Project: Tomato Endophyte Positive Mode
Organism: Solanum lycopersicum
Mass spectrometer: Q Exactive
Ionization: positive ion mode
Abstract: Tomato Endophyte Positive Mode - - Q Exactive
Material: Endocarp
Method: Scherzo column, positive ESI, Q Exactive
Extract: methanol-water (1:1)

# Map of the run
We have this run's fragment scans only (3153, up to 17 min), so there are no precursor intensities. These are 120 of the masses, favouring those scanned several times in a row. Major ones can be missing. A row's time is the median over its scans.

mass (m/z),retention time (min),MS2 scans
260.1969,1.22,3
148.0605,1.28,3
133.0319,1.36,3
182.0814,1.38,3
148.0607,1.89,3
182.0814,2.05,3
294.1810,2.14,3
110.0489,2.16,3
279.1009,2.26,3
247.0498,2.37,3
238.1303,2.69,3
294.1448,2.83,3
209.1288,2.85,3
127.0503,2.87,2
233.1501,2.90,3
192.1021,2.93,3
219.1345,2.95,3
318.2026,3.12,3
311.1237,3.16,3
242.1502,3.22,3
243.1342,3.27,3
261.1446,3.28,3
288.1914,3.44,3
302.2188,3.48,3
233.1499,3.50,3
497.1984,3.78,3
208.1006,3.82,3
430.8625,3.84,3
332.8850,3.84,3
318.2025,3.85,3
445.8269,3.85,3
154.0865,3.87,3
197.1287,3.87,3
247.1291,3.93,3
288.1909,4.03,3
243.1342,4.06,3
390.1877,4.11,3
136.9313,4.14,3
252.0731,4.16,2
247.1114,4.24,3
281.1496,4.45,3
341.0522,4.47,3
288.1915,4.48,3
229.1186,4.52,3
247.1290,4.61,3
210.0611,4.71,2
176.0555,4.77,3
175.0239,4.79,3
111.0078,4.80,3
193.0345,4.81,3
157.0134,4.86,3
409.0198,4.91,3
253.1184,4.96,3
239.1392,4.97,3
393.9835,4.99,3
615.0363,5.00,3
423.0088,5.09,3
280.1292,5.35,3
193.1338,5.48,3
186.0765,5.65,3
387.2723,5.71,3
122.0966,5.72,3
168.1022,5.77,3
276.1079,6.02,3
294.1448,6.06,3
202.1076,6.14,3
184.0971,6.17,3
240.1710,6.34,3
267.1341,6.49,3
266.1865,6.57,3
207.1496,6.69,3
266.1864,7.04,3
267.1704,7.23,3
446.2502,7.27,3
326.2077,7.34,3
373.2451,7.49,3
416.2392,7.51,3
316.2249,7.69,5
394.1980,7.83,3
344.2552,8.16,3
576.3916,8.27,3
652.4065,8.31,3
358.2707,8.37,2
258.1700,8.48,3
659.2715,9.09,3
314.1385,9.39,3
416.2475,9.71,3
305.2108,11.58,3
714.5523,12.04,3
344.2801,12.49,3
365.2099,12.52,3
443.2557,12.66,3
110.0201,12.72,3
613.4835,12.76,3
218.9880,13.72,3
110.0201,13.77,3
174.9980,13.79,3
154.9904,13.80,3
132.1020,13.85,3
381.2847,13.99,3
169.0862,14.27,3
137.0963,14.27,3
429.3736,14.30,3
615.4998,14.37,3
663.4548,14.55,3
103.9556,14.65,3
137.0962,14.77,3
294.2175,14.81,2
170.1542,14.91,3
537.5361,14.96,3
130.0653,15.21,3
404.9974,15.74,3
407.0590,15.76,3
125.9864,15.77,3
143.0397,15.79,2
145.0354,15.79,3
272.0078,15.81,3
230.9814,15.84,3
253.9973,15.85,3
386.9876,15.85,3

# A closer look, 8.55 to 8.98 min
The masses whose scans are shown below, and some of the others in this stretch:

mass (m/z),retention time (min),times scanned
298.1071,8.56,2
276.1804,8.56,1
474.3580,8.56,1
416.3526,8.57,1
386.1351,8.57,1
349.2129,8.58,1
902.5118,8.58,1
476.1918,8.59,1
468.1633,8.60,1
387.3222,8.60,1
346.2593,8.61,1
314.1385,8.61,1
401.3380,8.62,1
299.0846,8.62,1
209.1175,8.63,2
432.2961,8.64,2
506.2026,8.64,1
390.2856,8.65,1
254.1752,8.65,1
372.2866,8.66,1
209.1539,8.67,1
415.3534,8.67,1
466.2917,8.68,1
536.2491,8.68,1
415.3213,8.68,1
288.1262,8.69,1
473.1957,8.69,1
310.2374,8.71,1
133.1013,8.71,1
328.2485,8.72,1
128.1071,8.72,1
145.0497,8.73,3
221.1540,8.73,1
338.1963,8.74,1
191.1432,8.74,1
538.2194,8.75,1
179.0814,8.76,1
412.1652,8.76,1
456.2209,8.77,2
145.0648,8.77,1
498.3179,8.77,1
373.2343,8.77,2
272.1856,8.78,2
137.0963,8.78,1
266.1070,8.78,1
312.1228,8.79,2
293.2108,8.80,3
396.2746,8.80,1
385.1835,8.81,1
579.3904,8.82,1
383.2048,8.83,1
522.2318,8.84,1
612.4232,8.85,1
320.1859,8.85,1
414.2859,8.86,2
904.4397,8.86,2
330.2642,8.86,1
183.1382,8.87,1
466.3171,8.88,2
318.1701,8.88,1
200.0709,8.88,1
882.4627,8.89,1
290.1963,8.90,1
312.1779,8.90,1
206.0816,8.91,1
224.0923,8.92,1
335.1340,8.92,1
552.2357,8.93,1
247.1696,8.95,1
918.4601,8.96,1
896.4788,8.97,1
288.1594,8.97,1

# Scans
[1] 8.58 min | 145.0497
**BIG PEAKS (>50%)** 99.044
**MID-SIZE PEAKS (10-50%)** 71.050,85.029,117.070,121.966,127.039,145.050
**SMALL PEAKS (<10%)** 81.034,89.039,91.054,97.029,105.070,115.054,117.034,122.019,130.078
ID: The ion is C6H9O4+. Possibly formed in the source. Estimated probability 1.00.
Peak assignments: 71.050 = C4H7O+; 81.034 = C5H5O+; 85.029 = C4H5O2+; 97.029 = C5H5O2+; 99.044 = C5H7O2+; 127.039 = C6H7O3+; 145.050 = C6H9O4+ (precursor)

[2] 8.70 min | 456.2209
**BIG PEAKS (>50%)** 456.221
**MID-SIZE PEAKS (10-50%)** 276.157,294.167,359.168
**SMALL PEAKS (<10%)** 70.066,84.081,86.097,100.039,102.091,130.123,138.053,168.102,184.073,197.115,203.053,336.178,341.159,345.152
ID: C20H35NNaO9+; most likely C20H35NO9 as [M+Na]+. No structure assigned. Estimated probability 0.97. Likely class: Fatty Acyls.
Peak assignments: 70.066 = C4H8N+; 84.081 = C5H10N+; 86.097 = C5H12N+; 100.039 = C4H6NO2+; 130.123 = C7H16NO+; 138.053 = C5H9NNaO2+; 168.102 = C9H14NO2+; 197.115 = C9H18NaO3+; 203.053 = C6H12NaO6+; 276.157 = C14H23NNaO3+; 294.167 = C14H25NNaO4+; 336.178 = C16H27NNaO5+; 345.152 = C14H26NaO8+; 359.168 = C15H28NaO8+; 456.221 = C20H35NNaO9+ (precursor)

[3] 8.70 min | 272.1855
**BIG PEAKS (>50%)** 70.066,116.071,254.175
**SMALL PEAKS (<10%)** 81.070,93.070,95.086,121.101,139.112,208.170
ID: C14H26NO4+; most likely C14H25NO4 as [M+H]+. No structure assigned. Estimated probability 0.95. Likely class: Carboxylic acids and derivatives.
Peak assignments: 70.066 = C4H8N+; 81.070 = C6H9+; 93.070 = C7H9+; 95.086 = C7H11+; 116.071 = C5H10NO2+; 121.101 = C9H13+; 139.112 = C9H15O+; 208.170 = C13H22NO+; 254.175 = C14H24NO3+

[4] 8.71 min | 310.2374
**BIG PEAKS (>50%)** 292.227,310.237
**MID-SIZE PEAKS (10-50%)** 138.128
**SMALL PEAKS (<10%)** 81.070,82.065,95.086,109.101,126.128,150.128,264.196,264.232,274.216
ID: The ion is C18H32NO3+. Estimated probability 0.99.
Peak assignments: 109.101 = C8H13+; 138.128 = C9H16N+; 150.128 = C10H16N+; 264.232 = C17H30NO+; 292.227 = C18H30NO2+; 310.237 = C18H32NO3+ (precursor)

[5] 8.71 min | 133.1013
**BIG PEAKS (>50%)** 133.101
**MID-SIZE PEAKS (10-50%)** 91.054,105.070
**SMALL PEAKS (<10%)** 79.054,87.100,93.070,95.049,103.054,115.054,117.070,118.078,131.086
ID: The ion is C10H13+. Estimated probability 1.00. Likely class: Benzene and substituted derivatives.
Peak assignments: 79.054 = C6H7+; 91.054 = C7H7+; 93.070 = C7H9+; 103.054 = C8H7+; 105.070 = C8H9+; 117.070 = C9H9+; 133.101 = C10H13+ (precursor)

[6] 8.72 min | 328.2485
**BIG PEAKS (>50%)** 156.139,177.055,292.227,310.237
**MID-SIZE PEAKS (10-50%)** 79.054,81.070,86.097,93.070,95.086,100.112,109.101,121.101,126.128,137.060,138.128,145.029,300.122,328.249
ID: C18H34NO4+; most likely C18H33NO4 as [M+H]+. No structure assigned. Estimated probability 0.82.
Peak assignments: 79.054 = C6H7+; 81.070 = C6H9+; 86.097 = C5H12N+; 93.070 = C7H9+; 95.086 = C7H11+; 100.112 = C6H14N+; 109.101 = C8H13+; 121.101 = C9H13+; 126.128 = C8H16N+; 137.060 = C8H9O2+; 138.128 = C9H16N+; 156.139 = C9H18NO+; 292.227 = C18H30NO2+; 310.237 = C18H32NO3+; 328.249 = C18H34NO4+ (precursor)

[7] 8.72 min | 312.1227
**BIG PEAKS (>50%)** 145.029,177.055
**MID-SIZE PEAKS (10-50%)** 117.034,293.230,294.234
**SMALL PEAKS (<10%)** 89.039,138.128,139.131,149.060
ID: The ion is C18H18NO4+. Estimated probability 1.00.
Peak assignments: 117.034 = C8H5O+; 145.029 = C9H5O2+; 149.060 = C9H9O2+; 177.055 = C10H9O3+

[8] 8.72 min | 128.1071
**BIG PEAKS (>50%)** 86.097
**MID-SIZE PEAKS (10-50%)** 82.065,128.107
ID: C7H14NO+; most likely C7H13NO as [M+H]+. No structure assigned. Estimated probability 0.97.
Peak assignments: 82.065 = C5H8N+; 86.097 = C5H12N+; 128.107 = C7H14NO+ (precursor)
Ranked candidates for C7H13NO [M+H]+: 1-acetylpiperidine, CC(=O)N1CCCCC1: 0.33; none of these: 0.67

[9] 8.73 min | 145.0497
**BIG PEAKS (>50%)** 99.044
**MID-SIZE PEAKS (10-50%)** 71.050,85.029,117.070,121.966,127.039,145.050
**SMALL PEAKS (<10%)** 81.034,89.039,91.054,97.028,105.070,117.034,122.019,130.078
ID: The ion is C6H9O4+. Estimated probability 1.00.
Peak assignments: 71.050 = C4H7O+; 81.034 = C5H5O+; 85.029 = C4H5O2+; 99.044 = C5H7O2+; 127.039 = C6H7O3+; 145.050 = C6H9O4+ (precursor)

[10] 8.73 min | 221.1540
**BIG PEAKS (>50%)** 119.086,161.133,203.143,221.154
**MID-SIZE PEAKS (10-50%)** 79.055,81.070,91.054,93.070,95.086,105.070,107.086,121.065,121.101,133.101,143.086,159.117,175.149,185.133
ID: The ion is C14H21O2+. Estimated probability 1.00.
Peak assignments: 79.055 = C6H7+; 81.070 = C6H9+; 91.054 = C7H7+; 93.070 = C7H9+; 95.086 = C7H11+; 105.070 = C8H9+; 107.086 = C8H11+; 119.086 = C9H11+; 121.065 = C8H9O+; 121.101 = C9H13+; 133.101 = C10H13+; 143.086 = C11H11+; 159.117 = C12H15+; 161.133 = C12H17+; 175.149 = C13H19+; 185.133 = C14H17+; 203.143 = C14H19O+; 221.154 = C14H21O2+ (precursor)

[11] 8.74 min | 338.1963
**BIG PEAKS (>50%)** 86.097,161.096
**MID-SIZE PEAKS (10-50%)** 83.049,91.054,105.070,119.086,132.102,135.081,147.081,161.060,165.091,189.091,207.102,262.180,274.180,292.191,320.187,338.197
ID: The ion is C18H28NO5+. Estimated probability 1.00. Likely class: Carboxylic acids and derivatives.
Peak assignments: 83.049 = C5H7O+; 86.097 = C5H12N+; 91.054 = C7H7+; 105.070 = C8H9+; 119.086 = C9H11+; 132.102 = C6H14NO2+; 135.081 = C9H11O+; 147.081 = C10H11O+; 161.060 = C10H9O2+; 161.096 = C11H13O+; 165.091 = C10H13O2+; 189.091 = C12H13O2+; 207.102 = C12H15O3+; 262.180 = C16H24NO2+; 274.180 = C17H24NO2+; 292.191 = C17H26NO3+; 320.187 = C18H26NO4+; 338.197 = C18H28NO5+ (precursor)
Ranked candidates for C18H27NO5 [M+H]+: CCC(C)C(NC(=O)CC1CCC(=O)C1CC=CCC=O)C(=O)O: 0.12; none of these: 0.88

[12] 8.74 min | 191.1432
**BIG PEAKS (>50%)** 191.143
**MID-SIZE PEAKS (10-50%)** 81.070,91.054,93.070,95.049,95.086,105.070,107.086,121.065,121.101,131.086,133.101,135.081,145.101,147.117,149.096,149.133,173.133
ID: The ion is C13H19O+. Estimated probability 1.00.
Peak assignments: 81.070 = C6H9+; 91.054 = C7H7+; 93.070 = C7H9+; 95.049 = C6H7O+; 95.086 = C7H11+; 105.070 = C8H9+; 107.086 = C8H11+; 121.065 = C8H9O+; 121.101 = C9H13+; 131.086 = C10H11+; 133.101 = C10H13+; 135.081 = C9H11O+; 145.101 = C11H13+; 147.117 = C11H15+; 149.096 = C10H13O+; 149.133 = C11H17+; 173.133 = C13H17+; 191.143 = C13H19O+ (precursor)

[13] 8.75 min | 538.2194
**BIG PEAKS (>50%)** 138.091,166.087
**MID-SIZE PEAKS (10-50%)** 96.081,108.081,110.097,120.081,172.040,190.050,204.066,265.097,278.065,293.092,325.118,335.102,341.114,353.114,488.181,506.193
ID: C28H32N3O8+; most likely C28H31N3O8 as [M+H]+. No structure assigned. Estimated probability 0.94.
Peak assignments: 96.081 = C6H10N+; 108.081 = C7H10N+; 110.097 = C7H12N+; 120.081 = C8H10N+; 138.091 = C8H12NO+; 166.087 = C9H12NO2+; 172.040 = C10H6NO2+; 190.050 = C10H8NO3+; 204.066 = C11H10NO3+; 265.097 = C16H13N2O2+; 278.065 = C13H12NO6+; 293.092 = C17H13N2O3+; 325.118 = C18H17N2O4+; 335.102 = C19H15N2O4+; 341.114 = C18H17N2O5+; 353.114 = C19H17N2O5+; 488.181 = C27H26N3O6+; 506.193 = C27H28N3O7+

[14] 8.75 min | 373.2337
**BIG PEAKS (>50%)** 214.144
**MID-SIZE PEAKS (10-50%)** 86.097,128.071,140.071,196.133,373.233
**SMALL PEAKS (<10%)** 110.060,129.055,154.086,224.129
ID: Ion formula probably C18H33N2O6+. Estimated probability 0.51.
Peak assignments: 86.097 = C5H12N+; 128.071 = C6H10NO2+; 140.071 = C7H10NO2+; 196.133 = C11H18NO2+; 214.144 = C11H20NO3+; 224.129 = C12H18NO3+; 373.233 = C18H33N2O6+ (precursor)

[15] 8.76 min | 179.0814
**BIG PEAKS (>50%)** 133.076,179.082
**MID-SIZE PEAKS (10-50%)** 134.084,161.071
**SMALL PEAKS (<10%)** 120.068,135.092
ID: The ion is C9H11N2O2+. Estimated probability 0.99.
Peak assignments: 133.076 = C8H9N2+; 134.084 = C8H10N2+•; 135.092 = C8H11N2+; 161.071 = C9H9N2O+; 179.082 = C9H11N2O2+ (precursor)

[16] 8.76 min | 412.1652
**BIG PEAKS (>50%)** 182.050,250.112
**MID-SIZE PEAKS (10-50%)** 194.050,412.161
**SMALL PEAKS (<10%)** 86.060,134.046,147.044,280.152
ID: C17H26N5O5S+; most likely C17H25N5O5S as [M+H]+. No structure assigned. Estimated probability 0.87.
Peak assignments: 147.044 = C9H7O2+; 182.050 = C6H8N5S+; 194.050 = C7H8N5S+; 250.112 = C11H16N5S+; 412.161 = C17H26N5O5S+ (precursor)
Ranked candidates for C17H25N5O5S [M+H]+: CSc1nc(NCC=C(C)C)c2ncn(C3OC(CO)C(O)C(O)C3O)c2n1 (in silico): 0.21; none of these: 0.79

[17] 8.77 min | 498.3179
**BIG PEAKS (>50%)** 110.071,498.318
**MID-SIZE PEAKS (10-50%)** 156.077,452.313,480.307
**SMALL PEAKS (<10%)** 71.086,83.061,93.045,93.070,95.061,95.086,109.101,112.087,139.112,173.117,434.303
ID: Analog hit: C14:0 N-Acyl Histidine | CCCCCCCCCCCCCC(=O)NC(Cc1c[nH]cn1)C(=O)O | [M+H]+ | delta +132.0423 | +C5H8O4. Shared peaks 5, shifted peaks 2. Ion C25H44N3O7+, neutral C25H43N3O7. The formula is firmer than the structure.
Peak assignments: 71.086 = C5H11+; 83.061 = C4H7N2+; 93.045 = C5H5N2+; 95.061 = C5H7N2+; 110.071 = C5H8N3+; 156.077 = C6H10N3O2+; 452.313 = C24H42N3O5+; 480.307 = C25H42N3O6+; 498.318 = C25H44N3O7+ (precursor)

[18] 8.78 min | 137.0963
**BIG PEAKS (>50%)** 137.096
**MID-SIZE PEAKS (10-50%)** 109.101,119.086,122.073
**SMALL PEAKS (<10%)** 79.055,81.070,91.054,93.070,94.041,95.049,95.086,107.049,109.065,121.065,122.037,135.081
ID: The ion is C9H13O+. Estimated probability 1.00.
Peak assignments: 79.055 = C6H7+; 81.070 = C6H9+; 91.054 = C7H7+; 93.070 = C7H9+; 95.049 = C6H7O+; 95.086 = C7H11+; 107.049 = C7H7O+; 109.065 = C7H9O+; 109.101 = C8H13+; 119.086 = C9H11+; 121.065 = C8H9O+; 122.073 = C8H10O+•; 137.096 = C9H13O+ (precursor)

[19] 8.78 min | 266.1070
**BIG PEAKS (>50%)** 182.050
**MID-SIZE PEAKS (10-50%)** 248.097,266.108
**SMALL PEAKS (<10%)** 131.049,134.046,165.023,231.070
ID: Likely CSc1nc(NCC=C(C)CO)c2[nH]cnc2n1 (C11H15N5OS, [M+H]+). Estimated probability 0.80. Likely class: Imidazopyrimidines.
Peak assignments: 134.046 = C5H4N5+; 182.050 = C6H8N5S+ (piece *Nc1nc(SC)nc2nc[nH]c12); 231.070 = C11H11N4S+; 248.097 = C11H14N5S+; 266.108 = C11H16N5OS+ (precursor)
Ranked candidates for C11H15N5OS [M+H]+: CSc1nc(NCC=C(C)CO)c2[nH]cnc2n1: 0.80; none of these: 0.20

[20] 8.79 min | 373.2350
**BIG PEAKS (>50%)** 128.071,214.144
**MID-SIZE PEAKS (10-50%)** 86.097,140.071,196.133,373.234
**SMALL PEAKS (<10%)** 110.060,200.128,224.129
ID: Ion formula probably C18H33N2O6+. Estimated probability 0.51.
Peak assignments: 86.097 = C5H12N+; 128.071 = C6H10NO2+; 140.071 = C7H10NO2+; 196.133 = C11H18NO2+; 200.128 = C10H18NO3+; 214.144 = C11H20NO3+; 373.234 = C18H33N2O6+ (precursor)

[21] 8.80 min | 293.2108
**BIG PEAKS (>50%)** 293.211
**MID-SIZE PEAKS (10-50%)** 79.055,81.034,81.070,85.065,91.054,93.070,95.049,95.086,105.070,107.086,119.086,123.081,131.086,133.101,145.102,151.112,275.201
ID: The ion is C18H29O3+. Estimated probability 1.00. Likely class: Fatty Acyls.
Peak assignments: 79.055 = C6H7+; 81.034 = C5H5O+; 81.070 = C6H9+; 85.065 = C5H9O+; 91.054 = C7H7+; 93.070 = C7H9+; 95.049 = C6H7O+; 95.086 = C7H11+; 105.070 = C8H9+; 107.086 = C8H11+; 119.086 = C9H11+; 123.081 = C8H11O+; 131.086 = C10H11+; 133.101 = C10H13+; 145.102 = C11H13+; 151.112 = C10H15O+; 275.201 = C18H27O2+; 293.211 = C18H29O3+ (precursor)

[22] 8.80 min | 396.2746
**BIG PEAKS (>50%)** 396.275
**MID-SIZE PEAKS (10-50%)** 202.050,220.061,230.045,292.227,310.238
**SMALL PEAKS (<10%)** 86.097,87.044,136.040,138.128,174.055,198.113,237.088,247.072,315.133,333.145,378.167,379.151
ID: Ion formula probably C22H38NO5+.

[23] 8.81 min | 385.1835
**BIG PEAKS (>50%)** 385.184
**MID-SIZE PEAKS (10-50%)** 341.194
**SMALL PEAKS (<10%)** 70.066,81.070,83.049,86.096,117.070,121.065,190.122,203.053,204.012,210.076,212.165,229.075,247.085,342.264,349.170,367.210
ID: Mass differences fit CO2 to 341.194. Small ions: 117.070 C9H9+.

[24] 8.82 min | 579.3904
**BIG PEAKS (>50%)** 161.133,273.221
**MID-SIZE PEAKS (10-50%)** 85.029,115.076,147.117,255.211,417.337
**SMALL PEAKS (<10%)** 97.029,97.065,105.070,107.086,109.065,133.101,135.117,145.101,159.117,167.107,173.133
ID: C33H54O8, [M+H]+: Timosaponin a1 or an isomer (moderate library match). CC1CCC2(OC1)OC1CC3C4CCC5CC(OC6OC(CO)C(O)C(O)C6O)CCC5(C)C4CCC3(C)C1C2C. Class: Steroids and steroid derivatives.
Peak assignments: 85.029 = C4H5O2+; 97.029 = C5H5O2+; 105.070 = C8H9+; 107.086 = C8H11+; 115.076 = C6H11O2+; 133.101 = C10H13+; 145.101 = C11H13+; 147.117 = C11H15+; 159.117 = C12H15+; 161.133 = C12H17+; 173.133 = C13H17+; 255.211 = C19H27+; 273.221 = C19H29O+

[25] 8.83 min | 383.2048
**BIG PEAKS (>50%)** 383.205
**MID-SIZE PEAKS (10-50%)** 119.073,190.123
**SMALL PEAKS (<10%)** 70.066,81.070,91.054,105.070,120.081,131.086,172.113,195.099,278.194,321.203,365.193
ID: Mass differences fit H2O to 365.193. Small ions: 172.113 C12H14N+.

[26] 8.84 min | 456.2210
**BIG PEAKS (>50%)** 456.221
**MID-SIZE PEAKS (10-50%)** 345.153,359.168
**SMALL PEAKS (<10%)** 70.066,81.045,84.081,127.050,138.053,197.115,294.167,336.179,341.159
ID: C20H35NNaO9+; most likely C20H35NO9 as [M+Na]+. No structure assigned. Estimated probability 0.97. Likely class: Fatty Acyls.
Peak assignments: 70.066 = C4H8N+; 84.081 = C5H10N+; 138.053 = C5H9NNaO2+; 197.115 = C9H18NaO3+; 294.167 = C14H25NNaO4+; 336.179 = C16H27NNaO5+; 345.153 = C14H26NaO8+; 359.168 = C15H28NaO8+; 456.221 = C20H35NNaO9+ (precursor)

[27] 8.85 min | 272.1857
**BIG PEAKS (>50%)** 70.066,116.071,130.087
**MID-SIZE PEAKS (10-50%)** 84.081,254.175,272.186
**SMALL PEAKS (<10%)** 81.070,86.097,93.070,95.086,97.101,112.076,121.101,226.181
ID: C14H26NO4+; most likely C14H25NO4 as [M+H]+. No structure assigned. Estimated probability 0.94. Likely class: Carboxylic acids and derivatives.
Peak assignments: 70.066 = C4H8N+; 81.070 = C6H9+; 84.081 = C5H10N+; 93.070 = C7H9+; 95.086 = C7H11+; 97.101 = C7H13+; 112.076 = C6H10NO+; 116.071 = C5H10NO2+; 121.101 = C9H13+; 130.087 = C6H12NO2+; 226.181 = C13H24NO2+; 254.175 = C14H24NO3+; 272.186 = C14H26NO4+ (precursor)

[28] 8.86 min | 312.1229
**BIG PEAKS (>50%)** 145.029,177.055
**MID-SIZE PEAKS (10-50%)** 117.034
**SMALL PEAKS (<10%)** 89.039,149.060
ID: The ion is C18H18NO4+. Estimated probability 1.00.
Peak assignments: 117.034 = C8H5O+; 145.029 = C9H5O2+; 149.060 = C9H9O2+; 177.055 = C10H9O3+

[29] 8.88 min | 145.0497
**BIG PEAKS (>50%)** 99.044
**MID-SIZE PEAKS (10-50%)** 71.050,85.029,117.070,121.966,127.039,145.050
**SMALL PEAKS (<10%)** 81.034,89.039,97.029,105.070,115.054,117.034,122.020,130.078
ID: The ion is C6H9O4+. Estimated probability 1.00.
Peak assignments: 71.050 = C4H7O+; 81.034 = C5H5O+; 85.029 = C4H5O2+; 99.044 = C5H7O2+; 127.039 = C6H7O3+; 145.050 = C6H9O4+ (precursor)

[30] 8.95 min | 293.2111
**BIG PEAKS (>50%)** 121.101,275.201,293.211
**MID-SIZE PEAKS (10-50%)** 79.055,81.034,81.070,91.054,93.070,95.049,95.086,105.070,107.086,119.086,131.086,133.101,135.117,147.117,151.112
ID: The ion is C18H29O3+. Estimated probability 1.00. Likely class: Fatty Acyls.
Peak assignments: 79.055 = C6H7+; 81.034 = C5H5O+; 81.070 = C6H9+; 91.054 = C7H7+; 93.070 = C7H9+; 95.049 = C6H7O+; 95.086 = C7H11+; 105.070 = C8H9+; 107.086 = C8H11+; 119.086 = C9H11+; 121.101 = C9H13+; 131.086 = C10H11+; 133.101 = C10H13+; 135.117 = C10H15+; 147.117 = C11H15+; 151.112 = C10H15O+; 275.201 = C18H27O2+; 293.211 = C18H29O3+ (precursor)

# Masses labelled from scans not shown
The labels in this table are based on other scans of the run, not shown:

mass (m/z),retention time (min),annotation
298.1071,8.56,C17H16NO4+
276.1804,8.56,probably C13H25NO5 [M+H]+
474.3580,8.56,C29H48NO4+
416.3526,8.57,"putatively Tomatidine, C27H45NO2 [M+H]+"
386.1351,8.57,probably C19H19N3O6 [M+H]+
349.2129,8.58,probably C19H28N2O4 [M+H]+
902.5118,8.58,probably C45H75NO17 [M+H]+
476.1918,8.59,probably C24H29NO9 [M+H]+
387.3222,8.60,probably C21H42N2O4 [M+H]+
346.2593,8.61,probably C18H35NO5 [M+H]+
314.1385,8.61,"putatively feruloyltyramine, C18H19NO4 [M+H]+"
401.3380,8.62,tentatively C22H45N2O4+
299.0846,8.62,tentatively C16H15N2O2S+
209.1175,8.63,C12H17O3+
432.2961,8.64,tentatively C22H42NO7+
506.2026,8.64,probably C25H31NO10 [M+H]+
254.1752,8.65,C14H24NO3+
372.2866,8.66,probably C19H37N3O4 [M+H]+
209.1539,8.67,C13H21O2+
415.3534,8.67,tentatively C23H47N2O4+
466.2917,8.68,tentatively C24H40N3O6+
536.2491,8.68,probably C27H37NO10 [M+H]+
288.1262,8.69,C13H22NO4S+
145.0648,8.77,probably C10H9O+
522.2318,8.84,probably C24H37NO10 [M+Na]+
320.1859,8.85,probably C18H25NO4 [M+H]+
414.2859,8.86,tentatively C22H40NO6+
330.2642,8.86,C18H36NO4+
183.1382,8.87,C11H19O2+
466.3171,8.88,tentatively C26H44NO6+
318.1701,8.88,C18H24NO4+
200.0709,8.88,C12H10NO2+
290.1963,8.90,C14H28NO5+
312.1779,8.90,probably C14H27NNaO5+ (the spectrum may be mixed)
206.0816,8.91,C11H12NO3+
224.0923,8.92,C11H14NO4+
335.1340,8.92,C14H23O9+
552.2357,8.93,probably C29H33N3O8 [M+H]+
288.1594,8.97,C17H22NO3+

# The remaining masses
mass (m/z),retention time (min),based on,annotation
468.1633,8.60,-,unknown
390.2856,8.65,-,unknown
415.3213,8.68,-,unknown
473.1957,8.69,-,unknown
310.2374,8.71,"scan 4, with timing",probably [M+H-H2O]+ of the molecule that gives 328.2485 (C18H33NO4)
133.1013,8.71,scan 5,C10H13+
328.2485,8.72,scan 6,probably C18H33NO4 [M+H]+
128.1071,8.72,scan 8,probably C7H13NO [M+H]+
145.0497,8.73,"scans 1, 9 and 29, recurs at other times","C6H9O4+ (perhaps background, or a peak's tail)"
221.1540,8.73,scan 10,C14H21O2+
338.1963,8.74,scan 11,C18H28NO5+
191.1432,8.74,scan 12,C13H19O+
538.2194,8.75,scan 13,probably C28H31N3O8 [M+H]+
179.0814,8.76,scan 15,C9H11N2O2+
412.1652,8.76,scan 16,probably C17H25N5O5S [M+H]+
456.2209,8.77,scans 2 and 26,probably C20H35NO9 [M+Na]+
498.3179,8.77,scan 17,probably C25H43N3O7 [M+H]+
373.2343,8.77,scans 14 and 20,tentatively C18H33N2O6+
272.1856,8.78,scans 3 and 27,probably C14H25NO4 [M+H]+
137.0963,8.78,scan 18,C9H13O+
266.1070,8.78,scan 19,"likely CSc1nc(NCC=C(C)CO)c2[nH]cnc2n1, C11H15N5OS [M+H]+"
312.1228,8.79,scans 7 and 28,C18H18NO4+
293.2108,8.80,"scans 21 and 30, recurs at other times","C18H29O3+ (perhaps background, or a peak's tail)"
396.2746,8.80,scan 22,tentatively C22H38NO5+
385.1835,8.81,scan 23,unknown
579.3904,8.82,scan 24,"tentatively Timosaponin a1 or an isomer, C33H54O8 [M+H]+"
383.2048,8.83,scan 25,unknown
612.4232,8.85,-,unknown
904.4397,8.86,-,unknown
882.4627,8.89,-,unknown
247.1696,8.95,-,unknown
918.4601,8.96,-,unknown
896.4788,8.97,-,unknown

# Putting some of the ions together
- At 8.72 min, 2 masses probably come from one molecule, C18H33NO4: 328.2485 [M+H]+ and 310.2374 [M+H-H2O]+.